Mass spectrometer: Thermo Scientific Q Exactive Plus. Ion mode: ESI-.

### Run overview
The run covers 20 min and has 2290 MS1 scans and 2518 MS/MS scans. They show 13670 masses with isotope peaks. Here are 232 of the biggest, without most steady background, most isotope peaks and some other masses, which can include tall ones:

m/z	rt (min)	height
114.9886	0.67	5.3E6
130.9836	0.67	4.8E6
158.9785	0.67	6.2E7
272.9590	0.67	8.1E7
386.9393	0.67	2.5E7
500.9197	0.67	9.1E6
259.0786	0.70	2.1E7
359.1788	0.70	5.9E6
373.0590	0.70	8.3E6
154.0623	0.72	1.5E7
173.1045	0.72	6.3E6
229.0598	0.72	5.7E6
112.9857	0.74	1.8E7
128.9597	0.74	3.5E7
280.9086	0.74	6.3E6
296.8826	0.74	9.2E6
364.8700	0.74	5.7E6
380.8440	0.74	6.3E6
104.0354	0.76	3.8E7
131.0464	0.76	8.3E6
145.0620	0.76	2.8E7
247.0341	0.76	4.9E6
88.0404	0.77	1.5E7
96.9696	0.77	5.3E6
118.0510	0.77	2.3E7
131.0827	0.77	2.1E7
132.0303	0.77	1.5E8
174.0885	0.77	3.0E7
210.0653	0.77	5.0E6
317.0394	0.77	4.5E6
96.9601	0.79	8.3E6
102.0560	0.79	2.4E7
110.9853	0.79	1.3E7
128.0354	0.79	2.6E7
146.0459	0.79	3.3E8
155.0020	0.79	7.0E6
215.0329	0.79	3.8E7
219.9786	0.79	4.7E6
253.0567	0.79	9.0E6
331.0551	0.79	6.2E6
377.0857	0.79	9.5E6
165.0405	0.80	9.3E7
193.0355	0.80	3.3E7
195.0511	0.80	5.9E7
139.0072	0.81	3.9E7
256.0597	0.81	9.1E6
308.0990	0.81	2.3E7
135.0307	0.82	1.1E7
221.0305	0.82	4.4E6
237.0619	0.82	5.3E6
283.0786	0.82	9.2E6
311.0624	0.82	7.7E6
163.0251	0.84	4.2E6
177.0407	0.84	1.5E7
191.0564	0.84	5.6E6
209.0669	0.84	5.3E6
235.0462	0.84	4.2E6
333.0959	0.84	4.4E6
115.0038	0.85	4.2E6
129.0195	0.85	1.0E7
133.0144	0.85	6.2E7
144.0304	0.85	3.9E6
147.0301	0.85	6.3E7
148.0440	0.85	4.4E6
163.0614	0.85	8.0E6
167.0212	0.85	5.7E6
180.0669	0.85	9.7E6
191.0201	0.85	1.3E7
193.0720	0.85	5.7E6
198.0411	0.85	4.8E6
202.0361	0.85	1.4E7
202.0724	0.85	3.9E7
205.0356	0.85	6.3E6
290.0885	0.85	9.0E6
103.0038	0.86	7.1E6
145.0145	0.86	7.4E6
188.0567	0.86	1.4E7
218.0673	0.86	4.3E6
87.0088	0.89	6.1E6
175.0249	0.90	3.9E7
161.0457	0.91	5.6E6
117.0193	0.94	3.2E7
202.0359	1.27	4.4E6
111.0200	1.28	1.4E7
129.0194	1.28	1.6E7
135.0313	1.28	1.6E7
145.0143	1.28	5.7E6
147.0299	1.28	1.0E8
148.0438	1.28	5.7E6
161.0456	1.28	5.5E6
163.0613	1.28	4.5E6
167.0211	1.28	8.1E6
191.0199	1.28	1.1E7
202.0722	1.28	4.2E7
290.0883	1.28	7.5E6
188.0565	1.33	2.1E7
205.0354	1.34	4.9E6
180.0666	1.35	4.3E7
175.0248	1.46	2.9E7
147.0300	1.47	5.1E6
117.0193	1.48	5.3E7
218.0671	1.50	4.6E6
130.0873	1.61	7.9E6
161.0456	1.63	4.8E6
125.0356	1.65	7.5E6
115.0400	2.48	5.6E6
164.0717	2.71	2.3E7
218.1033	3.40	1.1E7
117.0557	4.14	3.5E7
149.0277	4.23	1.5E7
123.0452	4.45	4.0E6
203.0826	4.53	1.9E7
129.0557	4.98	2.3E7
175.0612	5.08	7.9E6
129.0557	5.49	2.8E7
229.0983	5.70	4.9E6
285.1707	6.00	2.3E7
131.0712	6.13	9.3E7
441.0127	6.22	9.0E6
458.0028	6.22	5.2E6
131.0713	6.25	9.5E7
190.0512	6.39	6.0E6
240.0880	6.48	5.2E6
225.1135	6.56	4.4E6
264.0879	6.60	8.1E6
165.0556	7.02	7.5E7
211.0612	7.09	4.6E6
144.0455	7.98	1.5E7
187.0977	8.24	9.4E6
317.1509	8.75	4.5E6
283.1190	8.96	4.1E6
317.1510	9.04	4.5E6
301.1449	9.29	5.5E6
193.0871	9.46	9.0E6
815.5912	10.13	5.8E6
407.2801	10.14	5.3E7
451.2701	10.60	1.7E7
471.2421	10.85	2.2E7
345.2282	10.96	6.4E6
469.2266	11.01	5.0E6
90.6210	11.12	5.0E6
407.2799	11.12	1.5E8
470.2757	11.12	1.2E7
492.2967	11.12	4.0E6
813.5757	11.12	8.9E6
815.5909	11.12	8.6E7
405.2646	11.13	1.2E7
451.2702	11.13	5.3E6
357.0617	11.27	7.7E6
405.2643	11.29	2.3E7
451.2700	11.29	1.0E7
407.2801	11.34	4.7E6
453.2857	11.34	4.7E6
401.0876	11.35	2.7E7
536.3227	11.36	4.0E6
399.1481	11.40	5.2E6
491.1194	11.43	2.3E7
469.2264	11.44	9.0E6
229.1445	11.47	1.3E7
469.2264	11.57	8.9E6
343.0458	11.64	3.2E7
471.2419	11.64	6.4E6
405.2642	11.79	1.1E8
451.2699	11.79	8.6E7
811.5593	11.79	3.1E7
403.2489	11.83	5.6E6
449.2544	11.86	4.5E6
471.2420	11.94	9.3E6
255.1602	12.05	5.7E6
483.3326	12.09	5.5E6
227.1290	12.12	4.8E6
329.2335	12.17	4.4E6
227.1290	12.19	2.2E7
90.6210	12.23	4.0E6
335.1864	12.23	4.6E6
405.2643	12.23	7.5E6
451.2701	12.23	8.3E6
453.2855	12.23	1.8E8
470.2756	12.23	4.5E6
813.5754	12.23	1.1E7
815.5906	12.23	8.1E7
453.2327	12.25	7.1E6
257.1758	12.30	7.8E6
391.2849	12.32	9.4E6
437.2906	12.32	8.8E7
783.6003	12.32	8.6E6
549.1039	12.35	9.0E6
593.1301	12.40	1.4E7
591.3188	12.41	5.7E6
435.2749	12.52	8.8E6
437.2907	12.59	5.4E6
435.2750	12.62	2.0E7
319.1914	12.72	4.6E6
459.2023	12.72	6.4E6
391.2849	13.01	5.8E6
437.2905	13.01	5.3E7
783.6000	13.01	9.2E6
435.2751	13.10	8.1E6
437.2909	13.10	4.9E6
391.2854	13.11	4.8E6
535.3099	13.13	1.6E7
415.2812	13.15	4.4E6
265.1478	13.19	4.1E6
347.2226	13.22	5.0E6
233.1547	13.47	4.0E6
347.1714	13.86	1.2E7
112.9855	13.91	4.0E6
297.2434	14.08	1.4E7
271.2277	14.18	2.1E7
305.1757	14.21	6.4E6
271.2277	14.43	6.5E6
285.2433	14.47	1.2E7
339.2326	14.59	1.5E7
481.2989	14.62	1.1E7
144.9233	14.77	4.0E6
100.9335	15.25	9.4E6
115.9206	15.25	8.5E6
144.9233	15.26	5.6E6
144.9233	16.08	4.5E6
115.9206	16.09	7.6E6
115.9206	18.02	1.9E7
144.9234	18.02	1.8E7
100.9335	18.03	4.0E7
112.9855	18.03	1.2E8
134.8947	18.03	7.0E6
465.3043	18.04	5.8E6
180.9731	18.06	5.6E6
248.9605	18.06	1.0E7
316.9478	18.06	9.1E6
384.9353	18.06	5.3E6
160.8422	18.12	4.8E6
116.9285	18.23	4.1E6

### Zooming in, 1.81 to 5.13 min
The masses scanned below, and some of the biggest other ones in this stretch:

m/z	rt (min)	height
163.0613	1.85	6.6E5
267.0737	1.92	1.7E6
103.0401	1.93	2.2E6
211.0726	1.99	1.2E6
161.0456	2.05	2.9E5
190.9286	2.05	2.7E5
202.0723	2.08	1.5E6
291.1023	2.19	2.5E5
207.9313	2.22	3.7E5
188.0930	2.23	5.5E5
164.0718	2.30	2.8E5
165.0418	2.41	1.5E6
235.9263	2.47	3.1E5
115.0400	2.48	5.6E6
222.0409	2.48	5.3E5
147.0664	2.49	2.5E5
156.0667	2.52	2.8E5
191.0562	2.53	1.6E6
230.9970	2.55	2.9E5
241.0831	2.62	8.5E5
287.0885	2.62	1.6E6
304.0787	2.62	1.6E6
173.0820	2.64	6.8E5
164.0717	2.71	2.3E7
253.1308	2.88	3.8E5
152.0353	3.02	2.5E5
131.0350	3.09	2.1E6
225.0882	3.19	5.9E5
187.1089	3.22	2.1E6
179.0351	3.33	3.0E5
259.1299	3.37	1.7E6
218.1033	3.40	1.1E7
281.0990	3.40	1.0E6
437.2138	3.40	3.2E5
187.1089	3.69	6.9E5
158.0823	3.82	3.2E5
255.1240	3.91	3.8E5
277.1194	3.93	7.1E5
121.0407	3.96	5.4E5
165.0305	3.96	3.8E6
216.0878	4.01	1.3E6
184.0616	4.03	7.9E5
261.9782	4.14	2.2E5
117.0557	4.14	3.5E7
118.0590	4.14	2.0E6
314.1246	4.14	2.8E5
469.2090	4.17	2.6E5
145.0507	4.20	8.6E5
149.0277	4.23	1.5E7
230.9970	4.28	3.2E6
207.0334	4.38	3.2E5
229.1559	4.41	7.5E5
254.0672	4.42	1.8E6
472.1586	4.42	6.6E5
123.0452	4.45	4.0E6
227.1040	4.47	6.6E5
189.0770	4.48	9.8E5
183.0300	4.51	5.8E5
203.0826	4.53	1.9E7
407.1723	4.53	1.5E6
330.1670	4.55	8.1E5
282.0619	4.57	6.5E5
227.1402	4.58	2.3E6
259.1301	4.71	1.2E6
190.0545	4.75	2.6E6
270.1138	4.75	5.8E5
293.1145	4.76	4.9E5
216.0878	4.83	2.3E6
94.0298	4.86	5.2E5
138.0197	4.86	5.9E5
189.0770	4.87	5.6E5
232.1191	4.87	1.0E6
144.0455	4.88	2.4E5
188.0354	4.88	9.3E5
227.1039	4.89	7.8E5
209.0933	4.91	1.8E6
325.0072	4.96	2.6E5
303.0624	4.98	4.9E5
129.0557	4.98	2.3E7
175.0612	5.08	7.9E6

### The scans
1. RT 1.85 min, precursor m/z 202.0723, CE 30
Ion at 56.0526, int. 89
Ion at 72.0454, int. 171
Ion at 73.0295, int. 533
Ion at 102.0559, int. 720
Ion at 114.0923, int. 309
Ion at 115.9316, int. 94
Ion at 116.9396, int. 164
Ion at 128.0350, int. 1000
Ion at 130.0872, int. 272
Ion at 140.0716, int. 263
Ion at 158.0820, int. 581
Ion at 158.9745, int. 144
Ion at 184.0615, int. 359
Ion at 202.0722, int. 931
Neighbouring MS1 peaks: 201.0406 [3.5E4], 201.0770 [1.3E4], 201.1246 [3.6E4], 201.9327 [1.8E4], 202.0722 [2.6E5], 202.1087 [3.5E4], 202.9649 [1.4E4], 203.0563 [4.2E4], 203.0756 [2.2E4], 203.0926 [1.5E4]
Composition C8H12NO5-; not identified further. Confidence 1.00.
Peak assignments: 72.0454 C3H6NO-; 73.0295 C3H5O2-; 102.0559 C4H8NO2-; 114.0923 C6H12NO- loss of C2O4; 128.0350 C5H6NO3- loss of C3H6O2; 130.0872 C6H12NO2- loss of C2O3; 140.0716 C7H10NO2- loss of CH2O3; 158.0820 C7H12NO3- loss of CO2; 184.0615 C8H10NO4- loss of H2O; 202.0722 precursor

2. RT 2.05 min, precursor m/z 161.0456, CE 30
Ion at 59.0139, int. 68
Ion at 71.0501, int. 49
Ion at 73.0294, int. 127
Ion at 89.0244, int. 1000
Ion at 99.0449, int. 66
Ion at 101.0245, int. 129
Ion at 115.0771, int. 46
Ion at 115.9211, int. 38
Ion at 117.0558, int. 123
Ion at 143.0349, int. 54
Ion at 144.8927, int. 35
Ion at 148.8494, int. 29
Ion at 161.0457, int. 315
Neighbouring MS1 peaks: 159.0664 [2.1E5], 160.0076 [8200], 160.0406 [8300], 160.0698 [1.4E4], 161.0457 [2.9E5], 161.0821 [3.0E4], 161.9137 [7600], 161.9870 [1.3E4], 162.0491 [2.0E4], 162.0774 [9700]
Composition C6H9O5-; not identified further. Confidence 1.00.
Peak assignments: 59.0139 C2H3O2-; 71.0501 C4H7O- loss of C2H2O4; 73.0294 C3H5O2- loss of C3H4O3; 89.0244 C3H5O3- loss of C3H4O2; 99.0449 C5H7O2- loss of CH2O3; 101.0245 C4H5O3- loss of C2H4O2; 117.0558 C5H9O3- loss of CO2; 143.0349 C6H7O4- loss of H2O; 161.0457 precursor

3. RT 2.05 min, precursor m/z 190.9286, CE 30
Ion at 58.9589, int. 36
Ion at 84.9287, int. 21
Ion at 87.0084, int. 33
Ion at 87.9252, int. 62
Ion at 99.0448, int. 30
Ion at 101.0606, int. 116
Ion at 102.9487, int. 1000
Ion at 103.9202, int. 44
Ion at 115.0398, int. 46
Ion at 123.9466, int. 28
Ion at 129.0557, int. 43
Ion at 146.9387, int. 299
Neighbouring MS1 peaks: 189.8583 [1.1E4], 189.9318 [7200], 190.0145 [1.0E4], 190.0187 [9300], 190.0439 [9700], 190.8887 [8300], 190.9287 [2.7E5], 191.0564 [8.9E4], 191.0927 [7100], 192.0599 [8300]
Reads as inorganic or metal-containing ion. Confidence 0.80.

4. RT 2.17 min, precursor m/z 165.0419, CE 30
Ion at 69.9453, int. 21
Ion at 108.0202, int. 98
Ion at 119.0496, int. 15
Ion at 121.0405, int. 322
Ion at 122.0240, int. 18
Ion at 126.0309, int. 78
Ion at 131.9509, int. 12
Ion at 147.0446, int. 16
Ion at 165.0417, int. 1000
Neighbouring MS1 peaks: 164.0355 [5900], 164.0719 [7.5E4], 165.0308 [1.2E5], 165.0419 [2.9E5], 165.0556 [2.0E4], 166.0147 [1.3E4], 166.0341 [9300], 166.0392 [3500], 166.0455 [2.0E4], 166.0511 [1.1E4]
Composition C6H5N4O2-; not identified further.

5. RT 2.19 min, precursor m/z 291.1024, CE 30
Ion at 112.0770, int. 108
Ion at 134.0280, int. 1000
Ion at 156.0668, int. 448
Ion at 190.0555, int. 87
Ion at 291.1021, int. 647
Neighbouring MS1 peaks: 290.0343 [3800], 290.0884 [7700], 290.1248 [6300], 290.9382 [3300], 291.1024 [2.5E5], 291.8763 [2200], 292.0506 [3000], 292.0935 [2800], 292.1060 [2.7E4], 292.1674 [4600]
Composition C11H19N2O5S-; not identified further. Confidence 0.99. Class: Carboxylic acids and derivatives.
Peak assignments: 112.0770 C6H10NO-; 134.0280 C4H8NO2S-; 156.0668 C7H10NO3-; 291.1021 precursor

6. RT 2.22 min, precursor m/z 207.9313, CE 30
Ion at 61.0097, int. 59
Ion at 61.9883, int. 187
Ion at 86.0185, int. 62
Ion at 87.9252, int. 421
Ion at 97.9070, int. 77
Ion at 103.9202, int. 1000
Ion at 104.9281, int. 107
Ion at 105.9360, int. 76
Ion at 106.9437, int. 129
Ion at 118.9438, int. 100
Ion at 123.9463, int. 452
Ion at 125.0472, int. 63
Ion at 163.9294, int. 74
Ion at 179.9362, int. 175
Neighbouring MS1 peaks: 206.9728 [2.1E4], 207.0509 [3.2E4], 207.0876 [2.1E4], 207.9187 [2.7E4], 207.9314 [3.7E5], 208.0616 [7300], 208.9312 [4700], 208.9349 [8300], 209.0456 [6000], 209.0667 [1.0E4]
Reads as inorganic or metal-containing ion. Confidence 0.80.

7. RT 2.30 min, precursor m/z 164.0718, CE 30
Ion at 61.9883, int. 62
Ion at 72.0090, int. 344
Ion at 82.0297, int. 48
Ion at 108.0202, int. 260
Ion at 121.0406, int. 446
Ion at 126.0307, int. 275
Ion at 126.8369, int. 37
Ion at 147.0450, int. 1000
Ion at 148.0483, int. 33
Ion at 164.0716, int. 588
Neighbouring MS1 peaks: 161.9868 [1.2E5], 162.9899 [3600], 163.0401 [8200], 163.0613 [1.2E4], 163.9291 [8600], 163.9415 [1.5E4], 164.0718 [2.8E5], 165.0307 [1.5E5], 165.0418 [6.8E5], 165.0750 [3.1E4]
Likely Phenylalanine, NC(Cc1ccccc1)C(=O)O (C9H11NO2, [M-H]-). Confidence 0.71. Class: Carboxylic acids and derivatives.
Possible structures for C9H11NO2 [M-H]- (probability): Phenylalanine, NC(Cc1ccccc1)C(=O)O: 71%; something else: 29%
Peak assignments: 72.0090 C2H2NO2- loss of C7H8; 82.0297 C4H4NO- loss of C5H6O; 147.0450 C9H7O2- loss of NH3; 164.0716 precursor

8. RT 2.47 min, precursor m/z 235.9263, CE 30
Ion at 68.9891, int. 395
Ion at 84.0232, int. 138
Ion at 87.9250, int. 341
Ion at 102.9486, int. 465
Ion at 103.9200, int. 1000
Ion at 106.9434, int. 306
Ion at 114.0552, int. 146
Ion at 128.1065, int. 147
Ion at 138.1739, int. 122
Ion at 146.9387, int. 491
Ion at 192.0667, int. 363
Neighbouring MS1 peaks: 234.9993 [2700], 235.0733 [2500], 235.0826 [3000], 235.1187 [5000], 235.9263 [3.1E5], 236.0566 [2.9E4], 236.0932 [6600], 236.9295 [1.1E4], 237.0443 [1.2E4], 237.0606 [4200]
Reads as inorganic or metal-containing ion. This scan alone may not settle the call. Confidence 0.78.

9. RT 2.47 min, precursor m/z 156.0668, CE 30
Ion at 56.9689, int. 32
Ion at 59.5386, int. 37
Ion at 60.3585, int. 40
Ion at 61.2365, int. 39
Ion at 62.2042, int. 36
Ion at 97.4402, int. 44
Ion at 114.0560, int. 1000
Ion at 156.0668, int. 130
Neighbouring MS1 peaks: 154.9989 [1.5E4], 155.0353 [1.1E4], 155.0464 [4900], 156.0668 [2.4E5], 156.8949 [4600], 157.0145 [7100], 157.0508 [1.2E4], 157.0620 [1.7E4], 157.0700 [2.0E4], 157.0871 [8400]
Composition C7H10NO3-; not identified further. May be an in-source fragment. Confidence 0.98.
Peak assignments: 114.0560 C5H8NO2- loss of C2H2O; 156.0668 precursor

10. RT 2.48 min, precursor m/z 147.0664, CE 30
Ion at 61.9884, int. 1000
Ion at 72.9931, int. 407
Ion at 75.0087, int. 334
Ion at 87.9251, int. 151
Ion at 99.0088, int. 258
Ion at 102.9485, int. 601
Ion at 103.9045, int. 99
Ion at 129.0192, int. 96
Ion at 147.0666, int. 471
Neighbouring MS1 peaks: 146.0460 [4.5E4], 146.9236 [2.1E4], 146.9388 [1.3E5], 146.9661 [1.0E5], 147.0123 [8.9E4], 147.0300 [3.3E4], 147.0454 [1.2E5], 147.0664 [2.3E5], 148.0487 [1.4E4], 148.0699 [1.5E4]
Ion formula probably C6H11O4-. Some main peaks are unassigned, so the spectrum may be mixed. The spectrum may be mixed.

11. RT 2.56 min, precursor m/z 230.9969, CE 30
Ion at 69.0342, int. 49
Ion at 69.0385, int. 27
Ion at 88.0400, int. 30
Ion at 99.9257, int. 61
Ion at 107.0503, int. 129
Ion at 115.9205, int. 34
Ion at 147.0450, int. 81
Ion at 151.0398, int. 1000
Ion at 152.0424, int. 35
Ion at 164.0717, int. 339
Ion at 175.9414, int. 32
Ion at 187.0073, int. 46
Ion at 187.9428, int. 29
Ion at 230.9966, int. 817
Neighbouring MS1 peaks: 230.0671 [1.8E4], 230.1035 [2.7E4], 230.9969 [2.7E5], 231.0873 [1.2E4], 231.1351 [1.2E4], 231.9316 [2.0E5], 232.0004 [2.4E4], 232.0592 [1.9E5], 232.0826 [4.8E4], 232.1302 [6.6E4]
Likely formula C8H8O6S ([M-H]-, ion C8H7O6S-). Confidence 0.94.
Possible structures for C8H8O6S [M-H]- (probability): 2-[4-(sulfooxy)phenyl]acetic acid, O=C(O)Cc1ccc(OS(=O)(=O)O)cc1: 18%; 3-Hydroxyphenylaceitic acid sulfate, O=C(O)Cc1cccc(OS(=O)(=O)O)c1: 4%; something else: 78%
Peak assignments: 69.0342 C4H5O-; 107.0503 C7H7O-; 151.0398 C8H7O3- loss of SO3; 187.0073 C7H7O4S- loss of CO2; 230.9966 precursor

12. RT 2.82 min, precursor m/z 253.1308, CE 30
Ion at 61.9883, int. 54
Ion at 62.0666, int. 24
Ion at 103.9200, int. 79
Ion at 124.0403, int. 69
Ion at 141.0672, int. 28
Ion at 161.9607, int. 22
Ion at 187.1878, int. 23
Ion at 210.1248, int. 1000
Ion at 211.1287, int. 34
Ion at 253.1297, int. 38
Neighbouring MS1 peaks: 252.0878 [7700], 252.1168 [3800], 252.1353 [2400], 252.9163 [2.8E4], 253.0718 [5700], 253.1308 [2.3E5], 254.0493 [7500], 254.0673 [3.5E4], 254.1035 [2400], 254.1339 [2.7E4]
Likely formula C11H18N4O3 ([M-H]-, ion C11H17N4O3-). Confidence 0.96.
Possible structures for C11H18N4O3 [M-H]- (probability): NC(=O)CN1CCC(NC(=O)C2CCCN2)C1=O: 7%; NC(=O)NCCCC1NC(=O)C2CCCN2C1=O (in silico): 3%; something else: 90%
Peak assignments: 124.0403 C6H6NO2-; 210.1248 C10H16N3O2- loss of HNCO; 253.1297 precursor

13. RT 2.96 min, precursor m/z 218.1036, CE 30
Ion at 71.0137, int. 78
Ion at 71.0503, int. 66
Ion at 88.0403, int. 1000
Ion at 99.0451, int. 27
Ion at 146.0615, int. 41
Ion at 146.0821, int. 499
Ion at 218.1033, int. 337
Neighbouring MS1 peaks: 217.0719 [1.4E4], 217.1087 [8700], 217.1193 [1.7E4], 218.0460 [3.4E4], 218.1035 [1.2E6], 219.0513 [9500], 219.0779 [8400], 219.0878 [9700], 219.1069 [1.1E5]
[M-H]-, C9H17NO5, CC(C)(CO)C(O)C(=O)NCCC(=O)O, pantothenic acid [level 2]. Compound class: Organic oxygen compounds / Organooxygen compounds.
Peak assignments: 71.0137 C3H3O2-; 71.0503 C4H7O- (piece *C(C)(C)CO); 88.0403 C3H6NO2-; 99.0451 C5H7O2-; 146.0821 C6H12NO3- (piece *NC(=O)C(O)C(C)(C)CO); 218.1033 precursor

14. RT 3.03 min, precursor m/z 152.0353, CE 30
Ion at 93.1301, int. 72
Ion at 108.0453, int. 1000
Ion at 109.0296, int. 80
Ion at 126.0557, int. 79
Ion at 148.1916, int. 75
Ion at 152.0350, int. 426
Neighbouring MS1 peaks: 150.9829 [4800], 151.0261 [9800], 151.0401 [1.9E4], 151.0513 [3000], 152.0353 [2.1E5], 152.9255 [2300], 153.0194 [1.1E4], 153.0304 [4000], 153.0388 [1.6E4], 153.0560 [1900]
Likely formula C7H7NO3 ([M-H]-, ion C7H6NO3-). Confidence 0.99.
Peak assignments: 108.0453 C6H6NO- loss of CO2; 109.0296 C6H5O2- loss of HNCO; 152.0350 precursor

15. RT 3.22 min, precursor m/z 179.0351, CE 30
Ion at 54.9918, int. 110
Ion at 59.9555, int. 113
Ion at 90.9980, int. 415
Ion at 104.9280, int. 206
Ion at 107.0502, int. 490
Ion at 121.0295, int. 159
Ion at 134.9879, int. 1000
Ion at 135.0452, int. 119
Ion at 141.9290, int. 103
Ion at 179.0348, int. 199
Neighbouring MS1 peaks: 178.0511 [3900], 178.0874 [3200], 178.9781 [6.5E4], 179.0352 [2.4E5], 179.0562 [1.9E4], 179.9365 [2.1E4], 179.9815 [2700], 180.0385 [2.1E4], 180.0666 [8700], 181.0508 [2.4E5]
Likely formula C9H8O4 ([M-H]-, ion C9H7O4-). Some main peaks are unassigned, so the spectrum may be mixed.

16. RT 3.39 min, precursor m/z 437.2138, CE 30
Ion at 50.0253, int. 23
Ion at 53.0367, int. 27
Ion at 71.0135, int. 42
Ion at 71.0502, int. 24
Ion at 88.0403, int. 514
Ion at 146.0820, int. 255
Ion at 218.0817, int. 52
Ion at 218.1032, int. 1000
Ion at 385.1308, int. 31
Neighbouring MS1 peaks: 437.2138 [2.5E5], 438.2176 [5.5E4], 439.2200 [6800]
This mass peaks at the same time as that of scan 13, and the two masses fit one molecule, C9H17NO5, as [M-H]- there and [2M-H]- here. That would make the ion C18H33N2O10-.
Peak assignments: 71.0135 C3H3O2-; 88.0403 C3H6NO2-; 146.0820 C6H12NO3-; 218.0817 C12H12NO3-; 218.1032 C9H16NO5-

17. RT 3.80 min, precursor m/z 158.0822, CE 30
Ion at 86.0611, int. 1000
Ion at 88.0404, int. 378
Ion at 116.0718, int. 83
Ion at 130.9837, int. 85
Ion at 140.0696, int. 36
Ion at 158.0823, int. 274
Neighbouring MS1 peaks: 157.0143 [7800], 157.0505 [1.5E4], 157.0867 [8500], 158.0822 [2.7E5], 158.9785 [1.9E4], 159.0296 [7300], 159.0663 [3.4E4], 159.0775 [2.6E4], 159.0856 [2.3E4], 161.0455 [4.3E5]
Likely formula C7H13NO3 ([M-H]-, ion C7H12NO3-). Confidence 0.99. Class: Carboxylic acids and derivatives.
Possible structures for C7H13NO3 [M-H]- (probability): 3-(butanoylamino)propanoic acid, CCCC(=O)NCCC(=O)O: 6%; CC(C)C(=O)NCCC(=O)O: 4%; 2-(butanoylamino)propanoic acid, CCCC(=O)NC(C)C(=O)O: 3%; something else: 87%
Peak assignments: 86.0611 C4H8NO- loss of C3H4O2; 88.0404 C3H6NO2- loss of C4H6O; 116.0718 C5H10NO2- loss of C2H2O; 158.0823 precursor

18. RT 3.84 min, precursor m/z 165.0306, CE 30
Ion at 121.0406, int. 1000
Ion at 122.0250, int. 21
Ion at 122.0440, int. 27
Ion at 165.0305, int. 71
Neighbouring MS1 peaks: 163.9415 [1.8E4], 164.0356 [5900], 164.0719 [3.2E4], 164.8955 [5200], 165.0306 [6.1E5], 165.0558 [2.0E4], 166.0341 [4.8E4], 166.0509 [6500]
Likely formula C7H6N2O3 ([M-H]-, ion C7H5N2O3-). Confidence 0.95.
Peak assignments: 121.0406 C6H5N2O- loss of CO2; 165.0305 precursor

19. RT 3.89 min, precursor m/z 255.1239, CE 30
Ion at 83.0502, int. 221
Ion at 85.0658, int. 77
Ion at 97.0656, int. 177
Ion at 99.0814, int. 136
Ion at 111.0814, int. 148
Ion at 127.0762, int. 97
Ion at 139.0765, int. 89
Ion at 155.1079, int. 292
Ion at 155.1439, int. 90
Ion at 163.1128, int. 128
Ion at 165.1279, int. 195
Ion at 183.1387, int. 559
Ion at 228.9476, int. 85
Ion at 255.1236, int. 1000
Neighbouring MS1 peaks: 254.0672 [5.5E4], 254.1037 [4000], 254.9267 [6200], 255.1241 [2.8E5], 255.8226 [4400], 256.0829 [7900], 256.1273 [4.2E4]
Likely formula C13H20O5 ([M-H]-, ion C13H19O5-). Confidence 0.95.
Peak assignments: 83.0502 C5H7O-; 85.0658 C5H9O-; 97.0656 C6H9O-; 99.0814 C6H11O-; 111.0814 C7H11O-; 127.0762 C7H11O2-; 139.0765 C8H11O2-; 155.1079 C9H15O2-; 155.1439 C10H19O- loss of C3O4; 163.1128 C11H15O- loss of C2H4O4; 165.1279 C11H17O- loss of C2H2O4; 183.1387 C11H19O2- loss of C2O3; 255.1236 precursor

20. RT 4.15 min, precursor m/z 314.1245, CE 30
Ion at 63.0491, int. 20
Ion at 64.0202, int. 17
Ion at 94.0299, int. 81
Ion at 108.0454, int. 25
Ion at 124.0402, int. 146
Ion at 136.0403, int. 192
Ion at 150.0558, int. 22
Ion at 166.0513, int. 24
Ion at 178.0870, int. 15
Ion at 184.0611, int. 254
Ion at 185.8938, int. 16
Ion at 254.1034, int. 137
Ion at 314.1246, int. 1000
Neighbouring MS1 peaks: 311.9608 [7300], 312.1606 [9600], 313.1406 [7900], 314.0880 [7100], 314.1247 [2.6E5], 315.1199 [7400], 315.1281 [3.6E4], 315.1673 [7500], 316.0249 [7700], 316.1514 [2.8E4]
Ion formula probably C14H20NO7-. Confidence 0.81.
Peak assignments: 94.0299 C5H4NO-; 108.0454 C6H6NO-; 124.0402 C6H6NO2-; 136.0403 C7H6NO2-; 150.0558 C8H8NO2-; 166.0513 C8H8NO3-; 178.0870 C10H12NO2-; 184.0611 C8H10NO4-; 254.1034 C12H16NO5- loss of C2H4O2; 314.1246 precursor

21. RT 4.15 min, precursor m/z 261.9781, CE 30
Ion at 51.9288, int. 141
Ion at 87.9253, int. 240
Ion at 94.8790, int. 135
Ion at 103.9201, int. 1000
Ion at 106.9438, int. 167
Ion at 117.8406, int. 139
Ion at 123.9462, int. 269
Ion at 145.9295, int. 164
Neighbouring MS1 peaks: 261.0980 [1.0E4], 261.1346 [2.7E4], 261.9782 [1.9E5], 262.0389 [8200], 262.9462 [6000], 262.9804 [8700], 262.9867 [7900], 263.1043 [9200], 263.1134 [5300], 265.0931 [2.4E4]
Reads as inorganic or metal-containing ion. Confidence 0.65.

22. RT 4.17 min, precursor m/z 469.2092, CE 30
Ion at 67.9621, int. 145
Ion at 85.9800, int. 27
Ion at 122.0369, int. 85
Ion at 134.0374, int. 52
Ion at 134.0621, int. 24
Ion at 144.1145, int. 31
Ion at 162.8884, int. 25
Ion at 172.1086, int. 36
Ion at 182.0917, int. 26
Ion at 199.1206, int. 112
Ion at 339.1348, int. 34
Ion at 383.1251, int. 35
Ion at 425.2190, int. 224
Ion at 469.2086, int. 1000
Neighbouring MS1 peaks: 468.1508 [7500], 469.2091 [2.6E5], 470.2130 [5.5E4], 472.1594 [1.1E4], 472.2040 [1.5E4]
Precursor loses CO2 to 425.2190.

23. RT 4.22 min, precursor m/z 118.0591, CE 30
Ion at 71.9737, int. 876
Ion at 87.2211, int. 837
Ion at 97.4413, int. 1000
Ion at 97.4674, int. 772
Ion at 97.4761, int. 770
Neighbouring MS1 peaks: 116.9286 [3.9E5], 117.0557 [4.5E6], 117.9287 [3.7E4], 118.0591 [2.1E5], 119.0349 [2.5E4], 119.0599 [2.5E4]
Composition C5H9O3-; not identified further. What was isolated is the M+1 isotope of that ion.

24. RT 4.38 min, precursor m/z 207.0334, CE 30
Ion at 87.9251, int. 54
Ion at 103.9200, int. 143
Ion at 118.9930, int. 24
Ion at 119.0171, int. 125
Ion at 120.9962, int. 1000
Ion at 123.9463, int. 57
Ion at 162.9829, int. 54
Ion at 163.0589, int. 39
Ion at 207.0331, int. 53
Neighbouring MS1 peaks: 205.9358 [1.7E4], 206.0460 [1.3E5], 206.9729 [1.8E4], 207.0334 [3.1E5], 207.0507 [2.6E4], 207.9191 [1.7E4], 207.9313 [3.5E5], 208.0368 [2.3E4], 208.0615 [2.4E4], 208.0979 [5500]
Likely formula C7H12O5S ([M-H]-, ion C7H11O5S-). Confidence 0.98.
Possible structures for C7H12O5S [M-H]- (probability): CC(CC(=O)O)SCC(O)C(=O)O (in silico): 4%; CC(CSCC(O)C(=O)O)C(=O)O (in silico): 4%; O=C(O)CCCSCC(O)C(=O)O (in silico): 4%; something else: 88%
Peak assignments: 119.0171 C4H7O2S- loss of C3H4O3; 120.9962 C3H5O3S- loss of C4H6O2; 207.0331 precursor

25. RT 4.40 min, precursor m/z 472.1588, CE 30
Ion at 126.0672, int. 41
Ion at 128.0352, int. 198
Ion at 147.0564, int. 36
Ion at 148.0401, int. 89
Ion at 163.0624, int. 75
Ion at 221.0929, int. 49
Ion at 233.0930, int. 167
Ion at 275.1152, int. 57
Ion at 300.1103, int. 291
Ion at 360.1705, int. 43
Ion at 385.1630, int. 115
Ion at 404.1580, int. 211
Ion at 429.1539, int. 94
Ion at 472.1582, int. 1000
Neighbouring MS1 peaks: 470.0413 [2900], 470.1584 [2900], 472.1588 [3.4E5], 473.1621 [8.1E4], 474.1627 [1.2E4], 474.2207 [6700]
Likely formula C20H23N7O7 ([M-H]-, ion C20H22N7O7-). Confidence 0.99. Class: Carboxylic acids and derivatives.
Possible structures for C20H23N7O7 [M-H]- (probability): N=c1nc(O)c2c([nH]1)N=CC(CNc1ccc(C(=O)NC(CCC(=O)O)C(=O)O)cc1)N2CO: 14%; CN1C(=O)c2nc(N)nc(=O)n2CC1CNc1ccc(C(=O)NC(CCC(=O)O)C(=O)O)cc1: 7%; Nc1nc(O)c2c(n1)NC(CNc1ccc(C(=O)NC(CCC(=O)O)C(=O)O)cc1)CN2C=O: 4%; something else: 75%
Peak assignments: 126.0672 C5H8N3O-; 128.0352 C5H6NO3-; 147.0564 C8H7N2O-; 148.0401 C8H6NO2-; 163.0624 C7H7N4O-; 221.0929 C11H13N2O3-; 233.0930 C12H13N2O3-; 275.1152 C13H15N4O3-; 300.1103 C14H14N5O3-; 385.1630 C18H21N6O4- loss of C2HNO3; 404.1580 C18H22N5O6- loss of C2N2O; 429.1539 C19H21N6O6- loss of HNCO; 472.1582 precursor

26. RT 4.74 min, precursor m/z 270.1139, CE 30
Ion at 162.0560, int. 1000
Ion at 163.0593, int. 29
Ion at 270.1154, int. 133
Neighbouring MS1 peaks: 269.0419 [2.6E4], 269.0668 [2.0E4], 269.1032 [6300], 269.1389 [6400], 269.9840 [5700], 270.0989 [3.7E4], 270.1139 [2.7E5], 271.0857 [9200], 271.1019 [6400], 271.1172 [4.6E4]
[M-H]- of C16H17NO3; a weak lead is Higenamine, Oc1ccc(CC2NCCc3cc(O)c(O)cc32)cc1 or something close to it. Confidence 0.52.
Possible structures for C16H17NO3 [M-H]- (probability): Higenamine, Oc1ccc(CC2NCCc3cc(O)c(O)cc32)cc1: 45%; something else: 55%
Peak assignments: 162.0560 C9H8NO2-; 270.1154 precursor

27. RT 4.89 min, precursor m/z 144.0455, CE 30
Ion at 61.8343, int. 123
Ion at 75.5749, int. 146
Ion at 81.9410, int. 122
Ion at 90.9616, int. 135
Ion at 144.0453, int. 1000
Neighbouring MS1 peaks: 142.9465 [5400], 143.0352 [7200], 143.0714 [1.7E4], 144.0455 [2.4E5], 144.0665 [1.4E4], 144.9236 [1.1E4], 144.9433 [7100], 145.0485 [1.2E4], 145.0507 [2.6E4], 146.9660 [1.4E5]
Ion formula probably C9H6NO-. May be an in-source fragment.

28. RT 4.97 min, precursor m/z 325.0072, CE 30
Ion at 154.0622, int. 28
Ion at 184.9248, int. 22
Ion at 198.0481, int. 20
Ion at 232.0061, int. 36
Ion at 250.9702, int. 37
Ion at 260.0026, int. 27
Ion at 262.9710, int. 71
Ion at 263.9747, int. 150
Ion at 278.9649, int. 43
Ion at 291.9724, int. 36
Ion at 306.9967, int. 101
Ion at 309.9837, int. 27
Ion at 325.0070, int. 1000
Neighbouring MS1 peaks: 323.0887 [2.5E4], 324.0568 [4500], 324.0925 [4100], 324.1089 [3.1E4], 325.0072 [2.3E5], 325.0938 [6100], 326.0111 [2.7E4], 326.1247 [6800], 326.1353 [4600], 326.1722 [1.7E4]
Ion formula probably C11H9N4O4S2-. Confidence 0.81.
Peak assignments: 306.9967 C11H7N4O3S2- loss of H2O; 309.9837 C10H6N4O4S2-•; 325.0070 precursor

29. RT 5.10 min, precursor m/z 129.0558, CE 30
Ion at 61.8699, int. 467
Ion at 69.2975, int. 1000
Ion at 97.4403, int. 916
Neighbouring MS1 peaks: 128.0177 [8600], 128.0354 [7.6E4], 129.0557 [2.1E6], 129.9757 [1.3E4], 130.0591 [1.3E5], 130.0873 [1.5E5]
Ion formula probably C6H9O3-. This scan alone may not settle the call. Some main peaks are unassigned, so the spectrum may be mixed.

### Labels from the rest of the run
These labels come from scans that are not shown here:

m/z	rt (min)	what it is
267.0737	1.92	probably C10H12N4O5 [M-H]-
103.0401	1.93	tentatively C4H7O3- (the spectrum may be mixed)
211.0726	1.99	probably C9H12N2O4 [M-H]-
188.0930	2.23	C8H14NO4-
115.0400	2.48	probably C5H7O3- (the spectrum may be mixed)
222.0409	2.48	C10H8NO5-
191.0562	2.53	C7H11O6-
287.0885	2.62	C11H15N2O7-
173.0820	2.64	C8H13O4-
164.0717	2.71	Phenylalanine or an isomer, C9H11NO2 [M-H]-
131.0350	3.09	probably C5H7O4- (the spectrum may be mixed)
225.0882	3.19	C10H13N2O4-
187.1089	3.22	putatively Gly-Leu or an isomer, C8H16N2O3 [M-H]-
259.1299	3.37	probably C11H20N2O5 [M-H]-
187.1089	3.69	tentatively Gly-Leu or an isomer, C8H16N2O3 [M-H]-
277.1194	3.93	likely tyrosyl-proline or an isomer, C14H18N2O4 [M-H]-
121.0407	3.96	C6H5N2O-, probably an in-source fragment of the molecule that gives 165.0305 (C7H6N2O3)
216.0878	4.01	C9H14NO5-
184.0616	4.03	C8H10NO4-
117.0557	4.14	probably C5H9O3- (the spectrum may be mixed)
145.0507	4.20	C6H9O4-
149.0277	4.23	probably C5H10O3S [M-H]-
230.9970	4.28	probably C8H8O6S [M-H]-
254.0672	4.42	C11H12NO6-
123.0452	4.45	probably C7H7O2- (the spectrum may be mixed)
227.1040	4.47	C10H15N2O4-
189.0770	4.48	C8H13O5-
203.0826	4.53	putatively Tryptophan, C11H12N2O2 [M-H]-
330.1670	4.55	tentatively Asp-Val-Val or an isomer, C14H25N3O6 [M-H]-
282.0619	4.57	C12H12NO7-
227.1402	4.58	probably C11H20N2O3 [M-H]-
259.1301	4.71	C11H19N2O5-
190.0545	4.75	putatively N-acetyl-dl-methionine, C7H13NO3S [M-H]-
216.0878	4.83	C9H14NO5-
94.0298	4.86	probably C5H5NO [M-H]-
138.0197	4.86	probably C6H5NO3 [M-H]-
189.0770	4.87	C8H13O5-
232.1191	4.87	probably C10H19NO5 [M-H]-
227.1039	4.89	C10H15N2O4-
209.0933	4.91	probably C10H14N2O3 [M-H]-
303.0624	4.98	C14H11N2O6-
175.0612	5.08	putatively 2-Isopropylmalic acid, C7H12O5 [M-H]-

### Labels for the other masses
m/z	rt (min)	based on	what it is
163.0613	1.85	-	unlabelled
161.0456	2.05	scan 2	C6H9O5-
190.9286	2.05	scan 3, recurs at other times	probably an inorganic or metal-containing ion (perhaps background, or a peak's tail)
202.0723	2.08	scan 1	C8H12NO5-
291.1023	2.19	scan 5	C11H19N2O5S-
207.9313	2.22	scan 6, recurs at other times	probably an inorganic or metal-containing ion (perhaps background, or a peak's tail)
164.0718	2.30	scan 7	likely Phenylalanine, C9H11NO2 [M-H]-
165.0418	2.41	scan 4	probably C6H5N4O2-
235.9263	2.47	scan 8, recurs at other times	probably an inorganic or metal-containing ion (perhaps background, or a peak's tail)
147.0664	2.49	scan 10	tentatively C6H11O4- (the spectrum may be mixed)
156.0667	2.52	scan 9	probably C7H10NO3-
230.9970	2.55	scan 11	probably C8H8O6S [M-H]-
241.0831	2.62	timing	probably [M-H]- of the molecule that gives 287.0885 (C10H14N2O5)
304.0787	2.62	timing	probably [M+NO3]- of the molecule that gives 287.0885 (C10H14N2O5)
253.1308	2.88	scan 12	probably C11H18N4O3 [M-H]-
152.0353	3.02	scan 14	probably C7H7NO3 [M-H]-
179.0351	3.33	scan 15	probably C9H8O4 [M-H]- (the spectrum may be mixed)
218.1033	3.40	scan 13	putatively pantothenic acid, C9H17NO5 [M-H]-
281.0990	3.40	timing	probably [M+NO3]- of the molecule that gives 218.1033 (putatively pantothenic acid)
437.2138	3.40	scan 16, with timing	probably [2M-H]- of the molecule that gives 218.1033 (putatively pantothenic acid)
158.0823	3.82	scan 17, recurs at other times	probably C7H13NO3 [M-H]- (perhaps background, or a peak's tail)
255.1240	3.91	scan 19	probably C13H20O5 [M-H]-
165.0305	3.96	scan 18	probably C7H6N2O3 [M-H]-
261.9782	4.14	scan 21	probably an inorganic or metal-containing ion
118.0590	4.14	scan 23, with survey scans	probably an isotope peak of 117.0557
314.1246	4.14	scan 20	tentatively C14H20NO7-
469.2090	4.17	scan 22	unlabelled
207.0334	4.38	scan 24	probably C7H12O5S [M-H]-
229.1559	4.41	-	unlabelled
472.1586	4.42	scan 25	probably C20H23N7O7 [M-H]-
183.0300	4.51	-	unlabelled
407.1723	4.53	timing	probably [2M-H]- of the molecule that gives 203.0826 (putatively Tryptophan)
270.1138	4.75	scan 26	tentatively Higenamine or an isomer, C16H17NO3 [M-H]-
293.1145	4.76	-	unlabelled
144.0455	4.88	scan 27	tentatively C9H6NO-
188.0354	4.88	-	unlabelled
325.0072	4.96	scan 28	tentatively C11H9N4O4S2-
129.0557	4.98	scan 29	tentatively C6H9O3- (the spectrum may be mixed)

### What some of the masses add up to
- At 2.62 min, 3 masses probably come from one molecule, C10H14N2O5: 287.0885 [M+HCOO]-, 241.0831 [M-H]- and 304.0787 [M+NO3]-.
- At 3.40 min, 3 masses probably come from one molecule, putatively pantothenic acid (C9H17NO5): 218.1033 [M-H]-, 281.0990 [M+NO3]- and 437.2138 [2M-H]-.
- At 3.96 min, 2 masses probably come from one molecule, C7H6N2O3: 165.0305 [M-H]- and 121.0407 fragment.
- At 4.53 min, 2 masses probably come from one molecule, putatively Tryptophan (C11H12N2O2): 203.0826 [M-H]- and 407.1723 [2M-H]-.